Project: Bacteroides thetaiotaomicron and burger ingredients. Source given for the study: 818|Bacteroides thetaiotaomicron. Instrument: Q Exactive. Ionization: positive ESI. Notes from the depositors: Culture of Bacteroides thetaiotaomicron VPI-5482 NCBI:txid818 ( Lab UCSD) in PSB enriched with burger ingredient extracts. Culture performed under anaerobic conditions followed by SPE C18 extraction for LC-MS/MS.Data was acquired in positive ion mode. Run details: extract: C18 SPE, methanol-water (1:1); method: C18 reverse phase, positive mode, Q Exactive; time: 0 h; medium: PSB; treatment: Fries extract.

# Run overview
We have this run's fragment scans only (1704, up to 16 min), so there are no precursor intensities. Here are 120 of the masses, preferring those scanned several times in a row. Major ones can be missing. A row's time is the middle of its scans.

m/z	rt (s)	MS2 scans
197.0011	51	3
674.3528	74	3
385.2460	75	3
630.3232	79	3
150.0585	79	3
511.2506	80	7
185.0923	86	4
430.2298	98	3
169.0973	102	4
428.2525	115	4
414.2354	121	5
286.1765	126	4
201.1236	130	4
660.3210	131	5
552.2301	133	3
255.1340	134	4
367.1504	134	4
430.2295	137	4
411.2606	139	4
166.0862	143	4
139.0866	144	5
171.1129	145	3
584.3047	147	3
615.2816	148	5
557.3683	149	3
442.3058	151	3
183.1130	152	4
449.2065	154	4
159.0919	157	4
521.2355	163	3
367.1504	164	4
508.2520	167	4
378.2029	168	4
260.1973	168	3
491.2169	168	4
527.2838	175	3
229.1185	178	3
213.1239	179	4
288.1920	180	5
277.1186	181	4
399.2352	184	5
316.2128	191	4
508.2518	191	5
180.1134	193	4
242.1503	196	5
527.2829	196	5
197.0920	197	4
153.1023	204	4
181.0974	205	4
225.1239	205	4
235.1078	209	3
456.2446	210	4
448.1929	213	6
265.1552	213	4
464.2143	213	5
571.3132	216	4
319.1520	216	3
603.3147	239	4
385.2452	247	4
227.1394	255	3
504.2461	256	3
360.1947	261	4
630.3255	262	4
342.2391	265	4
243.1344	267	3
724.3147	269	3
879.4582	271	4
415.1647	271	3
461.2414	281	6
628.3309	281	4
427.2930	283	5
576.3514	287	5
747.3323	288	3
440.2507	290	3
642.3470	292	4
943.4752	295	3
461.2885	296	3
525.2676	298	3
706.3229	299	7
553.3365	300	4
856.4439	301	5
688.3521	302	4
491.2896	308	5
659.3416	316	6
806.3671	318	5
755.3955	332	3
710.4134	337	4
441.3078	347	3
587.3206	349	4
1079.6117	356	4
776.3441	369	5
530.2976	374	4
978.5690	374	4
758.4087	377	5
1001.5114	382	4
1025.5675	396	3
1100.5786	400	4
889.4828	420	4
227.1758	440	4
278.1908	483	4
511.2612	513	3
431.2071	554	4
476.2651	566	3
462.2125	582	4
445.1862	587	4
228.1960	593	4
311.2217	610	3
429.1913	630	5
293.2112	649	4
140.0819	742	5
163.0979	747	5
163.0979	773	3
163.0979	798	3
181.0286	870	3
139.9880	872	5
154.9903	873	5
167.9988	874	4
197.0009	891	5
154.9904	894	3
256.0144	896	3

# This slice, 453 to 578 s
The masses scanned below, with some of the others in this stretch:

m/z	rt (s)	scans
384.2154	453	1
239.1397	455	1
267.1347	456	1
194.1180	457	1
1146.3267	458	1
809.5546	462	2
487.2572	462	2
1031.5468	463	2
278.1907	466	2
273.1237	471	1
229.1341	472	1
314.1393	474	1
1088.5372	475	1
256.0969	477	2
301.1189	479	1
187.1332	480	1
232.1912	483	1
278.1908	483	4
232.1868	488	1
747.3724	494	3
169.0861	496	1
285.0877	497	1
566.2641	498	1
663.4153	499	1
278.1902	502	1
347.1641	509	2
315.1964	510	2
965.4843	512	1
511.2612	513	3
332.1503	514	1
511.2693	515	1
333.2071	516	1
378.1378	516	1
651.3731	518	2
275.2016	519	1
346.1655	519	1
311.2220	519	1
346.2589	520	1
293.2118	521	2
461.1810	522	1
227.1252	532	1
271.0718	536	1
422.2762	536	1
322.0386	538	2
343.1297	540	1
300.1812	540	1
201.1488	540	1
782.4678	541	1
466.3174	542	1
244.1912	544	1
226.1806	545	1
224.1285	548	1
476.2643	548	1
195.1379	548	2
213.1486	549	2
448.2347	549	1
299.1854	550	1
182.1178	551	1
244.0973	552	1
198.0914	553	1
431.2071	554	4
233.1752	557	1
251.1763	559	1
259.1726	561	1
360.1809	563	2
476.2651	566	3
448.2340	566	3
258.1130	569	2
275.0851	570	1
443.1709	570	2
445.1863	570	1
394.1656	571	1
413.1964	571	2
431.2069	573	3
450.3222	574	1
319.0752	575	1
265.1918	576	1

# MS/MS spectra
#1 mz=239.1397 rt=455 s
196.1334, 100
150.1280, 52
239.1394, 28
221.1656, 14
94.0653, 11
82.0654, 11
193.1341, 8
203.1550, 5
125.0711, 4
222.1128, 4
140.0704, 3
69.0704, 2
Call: Best formula C12H18N2O3 as [M+H]+; not identified further.
Peak formulas, by exact mass:
- m/z 239.1394 C12H19N2O3+ (precursor)
- m/z 196.1334 C11H18NO2+ loss of HNCO
- m/z 193.1341 C11H17N2O+ loss of CH2O2
- m/z 150.1280 C10H16N+ loss of C2H3NO3
- m/z 94.0653 C6H8N+
- m/z 82.0654 C5H8N+

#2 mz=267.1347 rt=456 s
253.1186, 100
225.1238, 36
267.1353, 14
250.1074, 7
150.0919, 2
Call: Tentative composition C13H19N2O4+. (p = 0.50).
Peak formulas, by exact mass:
- m/z 267.1353 C13H19N2O4+ (precursor)
- m/z 253.1186 C12H17N2O4+ loss of CH2
- m/z 250.1074 C13H16NO4+ loss of NH3
- m/z 225.1238 C11H17N2O3+ loss of C2H2O

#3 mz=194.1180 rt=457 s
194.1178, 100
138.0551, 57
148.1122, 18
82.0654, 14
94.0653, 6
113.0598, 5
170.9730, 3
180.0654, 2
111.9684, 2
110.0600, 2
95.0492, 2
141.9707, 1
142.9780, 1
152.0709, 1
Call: Ion C11H16NO2+, likely [M+H]+ of C11H15NO2; structure open. (p = 0.95).
Peak formulas, by exact mass:
- m/z 194.1178 C11H16NO2+ (precursor)
- m/z 148.1122 C10H14N+ loss of CH2O2
- m/z 138.0551 C7H8NO2+ loss of C4H8
- m/z 113.0598 C6H9O2+ loss of C5H7N
- m/z 94.0653 C6H8N+
- m/z 82.0654 C5H8N+

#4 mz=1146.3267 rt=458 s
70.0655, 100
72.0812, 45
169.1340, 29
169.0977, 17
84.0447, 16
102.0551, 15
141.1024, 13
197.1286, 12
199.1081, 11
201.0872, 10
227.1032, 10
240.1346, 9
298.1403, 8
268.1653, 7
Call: Tentative composition C52H60NO28+. Another ion of the same compound would help confirm this. (p = 0.60).
Peak formulas, by exact mass:
- m/z 102.0551 C4H8NO2+
- m/z 84.0447 C4H6NO+
- m/z 72.0812 C4H10N+
- m/z 70.0655 C4H8N+

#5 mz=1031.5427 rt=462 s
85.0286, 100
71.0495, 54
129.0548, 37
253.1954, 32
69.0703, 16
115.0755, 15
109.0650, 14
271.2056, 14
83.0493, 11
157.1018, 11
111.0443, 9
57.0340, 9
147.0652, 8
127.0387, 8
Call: The ion is C51H83O21+. (p = 1.00). Class: Steroids and steroid derivatives.
Peak formulas, by exact mass:
- m/z 271.2056 C19H27O+
- m/z 253.1954 C19H25+
- m/z 157.1018 C12H13+
- m/z 147.0652 C6H11O4+
- m/z 129.0548 C6H9O3+
- m/z 127.0387 C6H7O3+
- m/z 115.0755 C6H11O2+
- m/z 111.0443 C6H7O2+
- m/z 109.0650 C7H9O+
- m/z 85.0286 C4H5O2+
- m/z 83.0493 C5H7O+
- m/z 71.0495 C4H7O+
- m/z 69.0703 C5H9+
- m/z 57.0340 C3H5O+

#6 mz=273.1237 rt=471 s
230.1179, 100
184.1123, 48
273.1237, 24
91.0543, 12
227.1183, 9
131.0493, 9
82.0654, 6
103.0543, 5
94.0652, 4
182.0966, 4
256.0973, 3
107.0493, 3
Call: Ion C15H17N2O3+, likely [M+H]+ of C15H16N2O3; structure open. (p = 1.00).
Peak formulas, by exact mass:
- m/z 273.1237 C15H17N2O3+ (precursor)
- m/z 230.1179 C14H16NO2+ loss of HNCO
- m/z 227.1183 C14H15N2O+ loss of CH2O2
- m/z 184.1123 C13H14N+ loss of C2H3NO3
- m/z 131.0493 C9H7O+
- m/z 103.0543 C8H7+
- m/z 91.0543 C7H7+
- m/z 82.0654 C5H8N+

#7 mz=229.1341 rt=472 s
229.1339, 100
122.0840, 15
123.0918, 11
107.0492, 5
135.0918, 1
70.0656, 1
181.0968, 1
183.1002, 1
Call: Ion C14H17N2O+, likely [M+H]+ of C14H16N2O; structure open. (p = 0.98).
Peak formulas, by exact mass:
- m/z 229.1339 C14H17N2O+ (precursor)
- m/z 135.0918 C8H11N2+ loss of C6H6O
- m/z 123.0918 C7H11N2+
- m/z 122.0840 C7H10N2+•
- m/z 107.0492 C7H7O+
- m/z 70.0656 C4H8N+

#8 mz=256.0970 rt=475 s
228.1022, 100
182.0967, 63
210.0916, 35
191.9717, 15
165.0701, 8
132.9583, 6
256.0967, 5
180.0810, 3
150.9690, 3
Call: The ion is C15H14NO3+. (p = 0.99).
Peak formulas, by exact mass:
- m/z 256.0967 C15H14NO3+ (precursor)
- m/z 228.1022 C14H14NO2+ loss of CO
- m/z 210.0916 C14H12NO+ loss of CH2O2
- m/z 182.0967 C13H12N+ loss of C2H2O3
- m/z 165.0701 C13H9+ loss of C2H5NO3
Candidates for C15H13NO3 [M+H]+, with the chance of each:
- O=Cc1ccc2n1C(Cc1ccccc1)C(=O)OC2 (0.38)
- other (0.62)

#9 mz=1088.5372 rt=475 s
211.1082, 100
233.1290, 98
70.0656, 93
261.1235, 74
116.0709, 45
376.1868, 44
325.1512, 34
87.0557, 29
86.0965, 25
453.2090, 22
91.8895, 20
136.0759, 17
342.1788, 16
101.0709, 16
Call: Tentative composition C53H74N11O14+. (p = 0.58).
Peak formulas, by exact mass:
- m/z 376.1868 C19H26N3O5+
- m/z 261.1235 C14H17N2O3+
- m/z 233.1290 C13H17N2O2+
- m/z 211.1082 C10H15N2O3+
- m/z 136.0759 C8H10NO+
- m/z 116.0709 C5H10NO2+
- m/z 101.0709 C4H9N2O+
- m/z 87.0557 C3H7N2O+
- m/z 86.0965 C5H12N+
- m/z 70.0656 C4H8N+

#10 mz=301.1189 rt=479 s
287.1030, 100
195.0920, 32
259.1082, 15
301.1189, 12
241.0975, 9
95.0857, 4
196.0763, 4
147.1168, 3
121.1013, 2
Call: Ion C16H17N2O4+, likely [M+H]+ of C16H16N2O4; structure open. (p = 0.97).
Peak formulas, by exact mass:
- m/z 301.1189 C16H17N2O4+ (precursor)
- m/z 287.1030 C15H15N2O4+ loss of CH2
- m/z 259.1082 C14H15N2O3+ loss of C2H2O
- m/z 241.0975 C14H13N2O2+ loss of C2H4O2
- m/z 196.0763 C13H10NO+
- m/z 195.0920 C13H11N2+
- m/z 95.0857 C7H11+
Candidates for C16H16N2O4 [M+H]+, with the chance of each:
- COC(=O)c1ccc(NC(Cc2ccccc2)C(=O)O)cn1 (in silico) (0.16)
- other (0.84)

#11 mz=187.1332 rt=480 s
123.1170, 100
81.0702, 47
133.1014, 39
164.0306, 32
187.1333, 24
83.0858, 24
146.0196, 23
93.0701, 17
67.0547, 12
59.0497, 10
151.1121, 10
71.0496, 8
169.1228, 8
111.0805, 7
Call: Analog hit: 3-hydroxy-8-undecenoic acid | CCC=CCCCCC(O)CC(=O)O | [M+H]+ | delta -14.0157 | -CH2. 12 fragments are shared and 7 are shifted. Formula C10H18O3, [M+H]+. The formula is firmer than the structure.
Peak formulas, by exact mass:
- m/z 187.1333 C10H19O3+ (precursor)
- m/z 169.1228 C10H17O2+ loss of H2O
- m/z 151.1121 C10H15O+ loss of 2 H2O
- m/z 133.1014 C10H13+ loss of 3 H2O
- m/z 123.1170 C9H15+ loss of CH2O2 + H2O
- m/z 93.0701 C7H9+
- m/z 83.0858 C6H11+
- m/z 81.0702 C6H9+
- m/z 71.0496 C4H7O+
- m/z 67.0547 C5H7+
- m/z 59.0497 C3H7O+

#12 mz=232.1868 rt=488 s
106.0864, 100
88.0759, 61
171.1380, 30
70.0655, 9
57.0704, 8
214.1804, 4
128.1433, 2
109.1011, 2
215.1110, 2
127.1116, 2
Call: No annotation.

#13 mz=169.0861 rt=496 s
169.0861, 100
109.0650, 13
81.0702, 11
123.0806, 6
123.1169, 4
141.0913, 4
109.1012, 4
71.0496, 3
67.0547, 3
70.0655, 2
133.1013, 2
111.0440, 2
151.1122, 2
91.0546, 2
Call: Best formula C9H12O3 as [M+H]+; not identified further.
Peak formulas, by exact mass:
- m/z 169.0861 C9H13O3+ (precursor)
- m/z 141.0913 C8H13O2+ loss of CO
- m/z 123.0806 C8H11O+ loss of CH2O2
- m/z 111.0440 C6H7O2+ loss of C3H6O
- m/z 109.0650 C7H9O+ loss of C2H4O2
- m/z 91.0546 C7H7+ loss of C2H6O3
- m/z 81.0702 C6H9+ loss of C3H4O3
- m/z 71.0496 C4H7O+ loss of C5H6O2
- m/z 67.0547 C5H7+

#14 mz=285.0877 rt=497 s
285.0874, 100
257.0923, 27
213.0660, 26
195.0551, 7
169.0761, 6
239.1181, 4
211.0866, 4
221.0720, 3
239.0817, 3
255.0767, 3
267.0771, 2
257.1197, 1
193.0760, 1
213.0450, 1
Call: Ion C15H13N2O4+, likely [M+H]+ of C15H12N2O4; structure open. (p = 0.98).
Peak formulas, by exact mass:
- m/z 285.0874 C15H13N2O4+ (precursor)
- m/z 267.0771 C15H11N2O3+ loss of H2O
- m/z 257.0923 C14H13N2O3+ loss of CO
- m/z 255.0767 C14H11N2O3+ loss of CH2O
- m/z 239.0817 C14H11N2O2+ loss of CH2O2
- m/z 221.0720 C14H9N2O+ loss of CH2O2 + H2O
- m/z 213.0660 C12H9N2O2+ loss of C3H4O2
- m/z 211.0866 C13H11N2O+ loss of C2H2O3
- m/z 195.0551 C12H7N2O+ loss of C3H6O3
- m/z 193.0760 C13H9N2+ loss of C2H4O4
- m/z 169.0761 C11H9N2+
Candidates for C15H12N2O4 [M+H]+, with the chance of each:
- O=C(O)c1cc2c([nH]c3ccccc32)c(C(=O)CCO)n1 (in silico) (0.12)
- CC(O)C(=O)c1nc(C(=O)O)cc2c1[nH]c1ccccc12 (in silico) (0.03)
- O=C(CC(O)C(=O)O)c1nccc2c1[nH]c1ccccc12 (in silico) (0.03)
- other (0.82)

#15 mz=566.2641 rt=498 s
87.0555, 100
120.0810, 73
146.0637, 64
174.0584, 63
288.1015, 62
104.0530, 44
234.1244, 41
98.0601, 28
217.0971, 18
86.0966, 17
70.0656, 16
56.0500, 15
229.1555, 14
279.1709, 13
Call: Ion C26H40N5O7S+, likely [M+H]+ of C26H39N5O7S; structure open. (p = 0.99).
Peak formulas, by exact mass:
- m/z 279.1709 C15H23N2O3+
- m/z 234.1244 C12H16N3O2+
- m/z 229.1555 C11H21N2O3+
- m/z 217.0971 C12H13N2O2+
- m/z 174.0584 C7H12NO2S+
- m/z 146.0637 C6H12NOS+
- m/z 120.0810 C8H10N+
- m/z 104.0530 C4H10NS+
- m/z 98.0601 C5H8NO+
- m/z 87.0555 C3H7N2O+
- m/z 86.0966 C5H12N+
- m/z 70.0656 C4H8N+
- m/z 56.0500 C3H6N+

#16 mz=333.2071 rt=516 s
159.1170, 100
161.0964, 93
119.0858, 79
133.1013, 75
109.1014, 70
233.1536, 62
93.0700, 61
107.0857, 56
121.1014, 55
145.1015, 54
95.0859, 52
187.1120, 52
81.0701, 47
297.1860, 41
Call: Ion C20H29O4+, likely [M+H]+ of C20H28O4; structure open. (p = 0.94).
Peak formulas, by exact mass:
- m/z 297.1860 C20H25O2+ loss of 2 H2O
- m/z 233.1536 C15H21O2+
- m/z 187.1120 C13H15O+
- m/z 161.0964 C11H13O+
- m/z 159.1170 C12H15+
- m/z 145.1015 C11H13+
- m/z 133.1013 C10H13+
- m/z 121.1014 C9H13+
- m/z 119.0858 C9H11+
- m/z 109.1014 C8H13+
- m/z 107.0857 C8H11+
- m/z 95.0859 C7H11+
- m/z 93.0700 C7H9+
- m/z 81.0701 C6H9+

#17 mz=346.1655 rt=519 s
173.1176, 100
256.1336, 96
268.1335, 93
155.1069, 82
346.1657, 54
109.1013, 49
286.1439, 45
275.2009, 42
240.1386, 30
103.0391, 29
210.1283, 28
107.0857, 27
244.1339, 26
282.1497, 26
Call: The ion is C19H24NO5+. (p = 0.98).
Peak formulas, by exact mass:
- m/z 346.1657 C19H24NO5+ (precursor)
- m/z 286.1439 C17H20NO3+ loss of C2H4O2
- m/z 282.1497 C18H20NO2+ loss of CH2O2 + H2O
- m/z 268.1335 C17H18NO2+ loss of C2H6O3
- m/z 256.1336 C16H18NO2+ loss of C3H6O3
- m/z 244.1339 C15H18NO2+
- m/z 240.1386 C16H18NO+
- m/z 210.1283 C15H16N+
- m/z 173.1176 C9H17O3+
- m/z 155.1069 C9H15O2+
- m/z 109.1013 C8H13+
- m/z 107.0857 C8H11+
- m/z 103.0391 C4H7O3+

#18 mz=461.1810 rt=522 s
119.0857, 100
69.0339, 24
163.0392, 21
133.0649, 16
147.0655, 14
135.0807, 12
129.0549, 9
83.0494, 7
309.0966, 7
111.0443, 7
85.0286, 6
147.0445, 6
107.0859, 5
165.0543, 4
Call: Tentative composition C24H29O9+. (p = 0.51).
Peak formulas, by exact mass:
- m/z 309.0966 C15H17O7+
- m/z 165.0543 C9H9O3+
- m/z 163.0392 C9H7O3+
- m/z 147.0655 C6H11O4+
- m/z 147.0445 C9H7O2+
- m/z 135.0807 C9H11O+
- m/z 133.0649 C9H9O+
- m/z 129.0549 C6H9O3+
- m/z 119.0857 C9H11+
- m/z 111.0443 C6H7O2+
- m/z 107.0859 C8H11+
- m/z 85.0286 C4H5O2+
- m/z 83.0494 C5H7O+
- m/z 69.0339 C4H5O+

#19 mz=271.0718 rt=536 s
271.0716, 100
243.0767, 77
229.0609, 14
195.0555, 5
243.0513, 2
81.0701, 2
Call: Ion C14H11N2O4+, likely [M+H]+ of C14H10N2O4; structure open. (p = 0.99).
Peak formulas, by exact mass:
- m/z 271.0716 C14H11N2O4+ (precursor)
- m/z 243.0767 C13H11N2O3+ loss of CO
- m/z 229.0609 C12H9N2O3+ loss of C2H2O
- m/z 195.0555 C12H7N2O+ loss of C2H4O3
Candidates for C14H10N2O4 [M+H]+, with the chance of each:
- O=C(O)c1cc2c([nH]c3ccccc32)c(C(=O)CO)n1 (in silico) (0.21)
- other (0.79)

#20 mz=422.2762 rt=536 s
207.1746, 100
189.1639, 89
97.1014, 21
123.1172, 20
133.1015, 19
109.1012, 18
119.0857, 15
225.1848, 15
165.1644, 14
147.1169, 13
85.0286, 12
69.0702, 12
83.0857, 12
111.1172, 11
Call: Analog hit: a known compound | CC(=O)CCC1=C(C)C(OC2OC(CO)C(O)C(O)C2O)C(O)CC1(C)C | [M+NH4]+ | delta +16.0313 | +CH4. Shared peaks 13, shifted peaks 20. So [M+NH4]+ of C20H36O8. The scaffold is a hypothesis.
Peak formulas, by exact mass:
- m/z 225.1848 C14H25O2+
- m/z 207.1746 C14H23O+
- m/z 189.1639 C14H21+
- m/z 165.1644 C12H21+
- m/z 147.1169 C11H15+
- m/z 133.1015 C10H13+
- m/z 123.1172 C9H15+
- m/z 119.0857 C9H11+
- m/z 111.1172 C8H15+
- m/z 109.1012 C8H13+
- m/z 97.1014 C7H13+
- m/z 85.0286 C4H5O2+
- m/z 83.0857 C6H11+
- m/z 69.0702 C5H9+

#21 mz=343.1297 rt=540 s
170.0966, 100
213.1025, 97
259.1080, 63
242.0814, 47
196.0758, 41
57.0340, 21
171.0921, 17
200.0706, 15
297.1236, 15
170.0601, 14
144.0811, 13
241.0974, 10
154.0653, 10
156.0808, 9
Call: Tentative composition C18H19N2O5+. (p = 0.74).
Peak formulas, by exact mass:
- m/z 297.1236 C17H17N2O3+ loss of CH2O2
- m/z 259.1080 C14H15N2O3+ loss of C4H4O2
- m/z 242.0814 C14H12NO3+
- m/z 241.0974 C14H13N2O2+
- m/z 213.1025 C13H13N2O+
- m/z 200.0706 C12H10NO2+
- m/z 196.0758 C13H10NO+
- m/z 171.0921 C11H11N2+
- m/z 170.0966 C12H12N+
- m/z 170.0601 C11H8NO+
- m/z 156.0808 C11H10N+
- m/z 154.0653 C11H8N+
- m/z 144.0811 C10H10N+
- m/z 57.0340 C3H5O+

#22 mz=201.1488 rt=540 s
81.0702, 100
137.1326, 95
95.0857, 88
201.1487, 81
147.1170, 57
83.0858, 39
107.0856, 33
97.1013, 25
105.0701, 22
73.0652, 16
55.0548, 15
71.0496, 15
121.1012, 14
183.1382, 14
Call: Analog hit: Brassylic acid | O=C(O)CCCCCCCCCCCC(=O)O | [M+H-H2O]+ | delta -26.0157 | -C2H2. (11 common, 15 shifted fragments) Ion formula C11H21O3+. Treat the relationship as a lead only.
Peak formulas, by exact mass:
- m/z 201.1487 C11H21O3+ (precursor)
- m/z 183.1382 C11H19O2+ loss of H2O
- m/z 147.1170 C11H15+ loss of 3 H2O
- m/z 137.1326 C10H17+ loss of CH2O2 + H2O
- m/z 121.1012 C9H13+
- m/z 107.0856 C8H11+
- m/z 105.0701 C8H9+
- m/z 97.1013 C7H13+
- m/z 95.0857 C7H11+
- m/z 83.0858 C6H11+
- m/z 81.0702 C6H9+
- m/z 73.0652 C4H9O+
- m/z 71.0496 C4H7O+
- m/z 55.0548 C4H7+

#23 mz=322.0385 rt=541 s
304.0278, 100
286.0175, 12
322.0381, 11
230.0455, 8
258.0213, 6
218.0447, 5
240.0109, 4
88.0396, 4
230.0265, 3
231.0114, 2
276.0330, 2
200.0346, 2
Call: Ion C14H12NO6S+, likely [M+H]+ of C14H11NO6S; structure open. (p = 0.86).
Peak formulas, by exact mass:
- m/z 322.0381 C14H12NO6S+ (precursor)
- m/z 304.0278 C14H10NO5S+ loss of H2O
- m/z 286.0175 C14H8NO4S+ loss of 2 H2O
- m/z 258.0213 C13H8NO3S+ loss of CH2O2 + H2O
- m/z 230.0455 C12H8NO4+ loss of C2H4O2S
- m/z 218.0447 C11H8NO4+
- m/z 88.0396 C3H6NO2+

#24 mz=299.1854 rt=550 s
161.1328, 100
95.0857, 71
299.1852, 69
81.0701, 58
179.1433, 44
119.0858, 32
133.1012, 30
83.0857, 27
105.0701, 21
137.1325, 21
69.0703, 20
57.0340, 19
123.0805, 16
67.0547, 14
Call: The ion is C16H27O5+. (p = 0.99).
Peak formulas, by exact mass:
- m/z 299.1852 C16H27O5+ (precursor)
- m/z 179.1433 C12H19O+
- m/z 161.1328 C12H17+
- m/z 137.1325 C10H17+
- m/z 133.1012 C10H13+
- m/z 123.0805 C8H11O+
- m/z 119.0858 C9H11+
- m/z 105.0701 C8H9+
- m/z 95.0857 C7H11+
- m/z 83.0857 C6H11+
- m/z 81.0701 C6H9+
- m/z 69.0703 C5H9+
- m/z 67.0547 C5H7+
- m/z 57.0340 C3H5O+

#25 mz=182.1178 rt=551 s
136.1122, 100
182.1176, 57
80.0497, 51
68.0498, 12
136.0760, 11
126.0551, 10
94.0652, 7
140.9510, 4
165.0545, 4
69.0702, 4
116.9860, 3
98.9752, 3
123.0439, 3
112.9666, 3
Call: The ion is C10H16NO2+. Possibly formed in the source. (p = 1.00).
Peak formulas, by exact mass:
- m/z 182.1176 C10H16NO2+ (precursor)
- m/z 136.1122 C9H14N+ loss of CH2O2
- m/z 136.0760 C8H10NO+ loss of C2H6O
- m/z 126.0551 C6H8NO2+ loss of C4H8
- m/z 94.0652 C6H8N+ loss of C4H8O2
- m/z 80.0497 C5H6N+
- m/z 68.0498 C4H6N+

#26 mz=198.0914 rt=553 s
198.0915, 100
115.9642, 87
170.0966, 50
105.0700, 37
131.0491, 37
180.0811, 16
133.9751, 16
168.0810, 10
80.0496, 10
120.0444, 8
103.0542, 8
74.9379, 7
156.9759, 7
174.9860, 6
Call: The ion is C13H12NO+. (p = 0.92).
Peak formulas, by exact mass:
- m/z 198.0915 C13H12NO+ (precursor)
- m/z 180.0811 C13H10N+ loss of H2O
- m/z 170.0966 C12H12N+ loss of CO
- m/z 168.0810 C12H10N+ loss of CH2O
- m/z 131.0491 C9H7O+ loss of C4H5N
- m/z 120.0444 C7H6NO+ loss of C6H6
- m/z 105.0700 C8H9+ loss of C5H3NO
- m/z 103.0542 C8H7+ loss of C5H5NO
- m/z 80.0496 C5H6N+

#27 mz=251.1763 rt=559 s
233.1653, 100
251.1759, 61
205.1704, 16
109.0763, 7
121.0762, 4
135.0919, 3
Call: Ion C14H23N2O2+, likely [M+H]+ of C14H22N2O2; structure open. (p = 0.90).
Peak formulas, by exact mass:
- m/z 251.1759 C14H23N2O2+ (precursor)
- m/z 233.1653 C14H21N2O+ loss of H2O
- m/z 205.1704 C13H21N2+ loss of CH2O2
- m/z 109.0763 C6H9N2+

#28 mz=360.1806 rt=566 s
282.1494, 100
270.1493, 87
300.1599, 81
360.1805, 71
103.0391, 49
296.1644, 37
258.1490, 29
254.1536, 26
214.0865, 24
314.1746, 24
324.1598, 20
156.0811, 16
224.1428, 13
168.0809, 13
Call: Ion C20H26NO5+, likely [M+H]+ of C20H25NO5; structure open. (p = 0.98).
Peak formulas, by exact mass:
- m/z 360.1805 C20H26NO5+ (precursor)
- m/z 324.1598 C20H22NO3+ loss of 2 H2O
- m/z 314.1746 C19H24NO3+ loss of CH2O2
- m/z 300.1599 C18H22NO3+ loss of C2H4O2
- m/z 296.1644 C19H22NO2+ loss of CH2O2 + H2O
- m/z 282.1494 C18H20NO2+ loss of C2H6O3
- m/z 270.1493 C17H20NO2+ loss of C3H6O3
- m/z 258.1490 C16H20NO2+
- m/z 254.1536 C17H20NO+
- m/z 224.1428 C16H18N+
- m/z 214.0865 C13H12NO2+
- m/z 168.0809 C12H10N+
- m/z 156.0811 C11H10N+
- m/z 103.0391 C4H7O3+

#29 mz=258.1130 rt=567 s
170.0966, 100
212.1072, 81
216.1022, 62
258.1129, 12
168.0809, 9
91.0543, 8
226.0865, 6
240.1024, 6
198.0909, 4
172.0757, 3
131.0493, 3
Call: Ion C15H16NO3+, likely [M+H]+ of C15H15NO3; structure open. (p = 1.00).
Peak formulas, by exact mass:
- m/z 258.1129 C15H16NO3+ (precursor)
- m/z 240.1024 C15H14NO2+ loss of H2O
- m/z 226.0865 C14H12NO2+ loss of CH4O
- m/z 216.1022 C13H14NO2+ loss of C2H2O
- m/z 212.1072 C14H14NO+ loss of CH2O2
- m/z 198.0909 C13H12NO+ loss of C2H4O2
- m/z 170.0966 C12H12N+ loss of C3H4O3
- m/z 168.0809 C12H10N+ loss of C3H6O3
- m/z 91.0543 C7H7+
Candidates for C15H15NO3 [M+H]+, with the chance of each:
- CC(=O)c1cccn1C(Cc1ccccc1)C(=O)O (in silico) (0.21)
- 2-(1-benzylpyrrol-3-yl)-3-oxobutanoic acid, CC(=O)C(C(=O)O)c1ccn(Cc2ccccc2)c1 (0.03)
- other (0.76)

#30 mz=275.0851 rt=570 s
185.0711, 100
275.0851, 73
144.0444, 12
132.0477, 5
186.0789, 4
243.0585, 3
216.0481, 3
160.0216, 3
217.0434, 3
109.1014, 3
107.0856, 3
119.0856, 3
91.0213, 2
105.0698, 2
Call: Formula C14H14N2O2S ([M+H]+), rings plus double bonds: 9. No structure assigned.
Peak formulas, by exact mass:
- m/z 275.0851 C14H15N2O2S+ (precursor)
- m/z 185.0711 C11H9N2O+ loss of C3H6OS
- m/z 144.0444 C9H6NO+
- m/z 132.0477 C5H10NOS+

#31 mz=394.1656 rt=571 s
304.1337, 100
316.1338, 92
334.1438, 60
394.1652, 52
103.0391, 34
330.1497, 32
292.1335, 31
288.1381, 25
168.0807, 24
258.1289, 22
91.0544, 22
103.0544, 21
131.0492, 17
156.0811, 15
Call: Ion C23H24NO5+, likely [M+H]+ of C23H23NO5; structure open. (p = 0.75).
Peak formulas, by exact mass:
- m/z 394.1652 C23H24NO5+ (precursor)
- m/z 334.1438 C21H20NO3+ loss of C2H4O2
- m/z 330.1497 C22H20NO2+ loss of CH2O2 + H2O
- m/z 316.1338 C21H18NO2+ loss of C2H6O3
- m/z 304.1337 C20H18NO2+ loss of C3H6O3
- m/z 292.1335 C19H18NO2+
- m/z 288.1381 C20H18NO+
- m/z 258.1289 C19H16N+
- m/z 168.0807 C12H10N+
- m/z 156.0811 C11H10N+
- m/z 131.0492 C9H7O+
- m/z 103.0544 C8H7+
- m/z 103.0391 C4H7O3+
- m/z 91.0544 C7H7+

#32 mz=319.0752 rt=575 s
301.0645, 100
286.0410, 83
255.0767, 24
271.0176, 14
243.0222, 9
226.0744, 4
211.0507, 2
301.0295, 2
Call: Ion C15H15N2O4S+, likely [M+H]+ of C15H14N2O4S; structure open. (p = 0.85).
Peak formulas, by exact mass:
- m/z 301.0645 C15H13N2O3S+ loss of H2O
- m/z 286.0410 C14H10N2O3S+•
- m/z 271.0176 C13H7N2O3S+
- m/z 255.0767 C14H11N2O3+ loss of CH4OS
- m/z 243.0222 C12H7N2O2S+ loss of C3H8O2

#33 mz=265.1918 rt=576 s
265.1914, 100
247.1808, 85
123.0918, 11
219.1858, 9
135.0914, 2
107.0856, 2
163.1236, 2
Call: The ion is C15H25N2O2+. (p = 1.00).
Peak formulas, by exact mass:
- m/z 265.1914 C15H25N2O2+ (precursor)
- m/z 247.1808 C15H23N2O+ loss of H2O
- m/z 219.1858 C14H23N2+ loss of CH2O2
- m/z 123.0918 C7H11N2+

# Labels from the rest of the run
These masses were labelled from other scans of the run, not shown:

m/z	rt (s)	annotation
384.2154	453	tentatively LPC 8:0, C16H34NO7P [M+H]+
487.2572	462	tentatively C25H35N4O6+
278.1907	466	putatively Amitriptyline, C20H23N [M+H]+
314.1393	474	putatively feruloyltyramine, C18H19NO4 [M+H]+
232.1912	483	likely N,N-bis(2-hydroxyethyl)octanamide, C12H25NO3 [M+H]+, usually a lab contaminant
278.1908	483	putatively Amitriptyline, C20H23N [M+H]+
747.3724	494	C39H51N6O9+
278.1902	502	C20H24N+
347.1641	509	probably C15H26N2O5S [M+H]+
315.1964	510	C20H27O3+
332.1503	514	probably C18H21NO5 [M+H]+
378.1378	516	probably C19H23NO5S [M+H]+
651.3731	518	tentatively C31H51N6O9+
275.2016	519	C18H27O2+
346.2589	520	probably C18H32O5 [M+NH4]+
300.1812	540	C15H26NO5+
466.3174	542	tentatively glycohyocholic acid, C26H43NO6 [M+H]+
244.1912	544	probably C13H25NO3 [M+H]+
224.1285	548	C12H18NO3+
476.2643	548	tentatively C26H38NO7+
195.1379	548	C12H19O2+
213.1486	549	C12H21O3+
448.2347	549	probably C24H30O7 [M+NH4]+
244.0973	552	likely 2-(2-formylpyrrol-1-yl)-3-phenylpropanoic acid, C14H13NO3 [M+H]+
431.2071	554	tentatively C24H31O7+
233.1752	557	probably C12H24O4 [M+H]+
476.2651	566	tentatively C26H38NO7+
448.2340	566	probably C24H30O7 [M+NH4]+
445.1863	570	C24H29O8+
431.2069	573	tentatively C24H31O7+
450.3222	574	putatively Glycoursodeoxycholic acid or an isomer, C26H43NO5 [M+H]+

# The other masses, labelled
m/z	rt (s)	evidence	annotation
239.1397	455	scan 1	probably C12H18N2O3 [M+H]+
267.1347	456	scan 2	tentatively C13H19N2O4+
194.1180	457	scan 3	probably C11H15NO2 [M+H]+
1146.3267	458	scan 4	tentatively C52H60NO28+
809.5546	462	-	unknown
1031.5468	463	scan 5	C51H83O21+
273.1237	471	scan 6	probably C15H16N2O3 [M+H]+
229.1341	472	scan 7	probably C14H16N2O [M+H]+
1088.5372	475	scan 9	tentatively C53H74N11O14+
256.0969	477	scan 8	C15H14NO3+
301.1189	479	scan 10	probably C16H16N2O4 [M+H]+
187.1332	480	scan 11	probably C10H18O3 [M+H]+
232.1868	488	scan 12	unknown
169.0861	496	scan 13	probably C9H12O3 [M+H]+
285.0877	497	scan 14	probably C15H12N2O4 [M+H]+
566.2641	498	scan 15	probably C26H39N5O7S [M+H]+
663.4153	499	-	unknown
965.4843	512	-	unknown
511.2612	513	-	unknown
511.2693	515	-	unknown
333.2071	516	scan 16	probably C20H28O4 [M+H]+
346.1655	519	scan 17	C19H24NO5+
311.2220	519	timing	probably [M+H-H2O]+ of the molecule that gives 346.2589 (C18H32O5)
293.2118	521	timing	probably [M+H-2H2O]+ of the molecule that gives 346.2589 (C18H32O5)
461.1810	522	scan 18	tentatively C24H29O9+
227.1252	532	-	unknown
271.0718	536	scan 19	probably C14H10N2O4 [M+H]+
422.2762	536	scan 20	probably C20H36O8 [M+NH4]+
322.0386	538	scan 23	probably C14H11NO6S [M+H]+
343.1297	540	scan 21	tentatively C18H19N2O5+
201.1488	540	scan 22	C11H21O3+
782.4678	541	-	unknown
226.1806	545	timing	probably [M+H-H2O]+ of the molecule that gives 244.1912 (C13H25NO3)
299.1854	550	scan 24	C16H27O5+
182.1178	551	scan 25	C10H16NO2+
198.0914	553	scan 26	C13H12NO+
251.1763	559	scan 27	probably C14H22N2O2 [M+H]+
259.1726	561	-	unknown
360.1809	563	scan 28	probably C20H25NO5 [M+H]+
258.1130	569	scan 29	probably C15H15NO3 [M+H]+
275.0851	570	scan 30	probably C14H14N2O2S [M+H]+
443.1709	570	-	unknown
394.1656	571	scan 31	probably C23H23NO5 [M+H]+
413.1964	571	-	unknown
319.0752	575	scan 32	probably C15H14N2O4S [M+H]+
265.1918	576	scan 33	C15H25N2O2+

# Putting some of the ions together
- At 520 s, 3 masses probably come from one molecule, C18H32O5: 346.2589 [M+NH4]+, 311.2220 [M+H-H2O]+ and 293.2118 [M+H-2H2O]+.
- At 544 s, 2 masses probably come from one molecule, C13H25NO3: 244.1912 [M+H]+ and 226.1806 [M+H-H2O]+.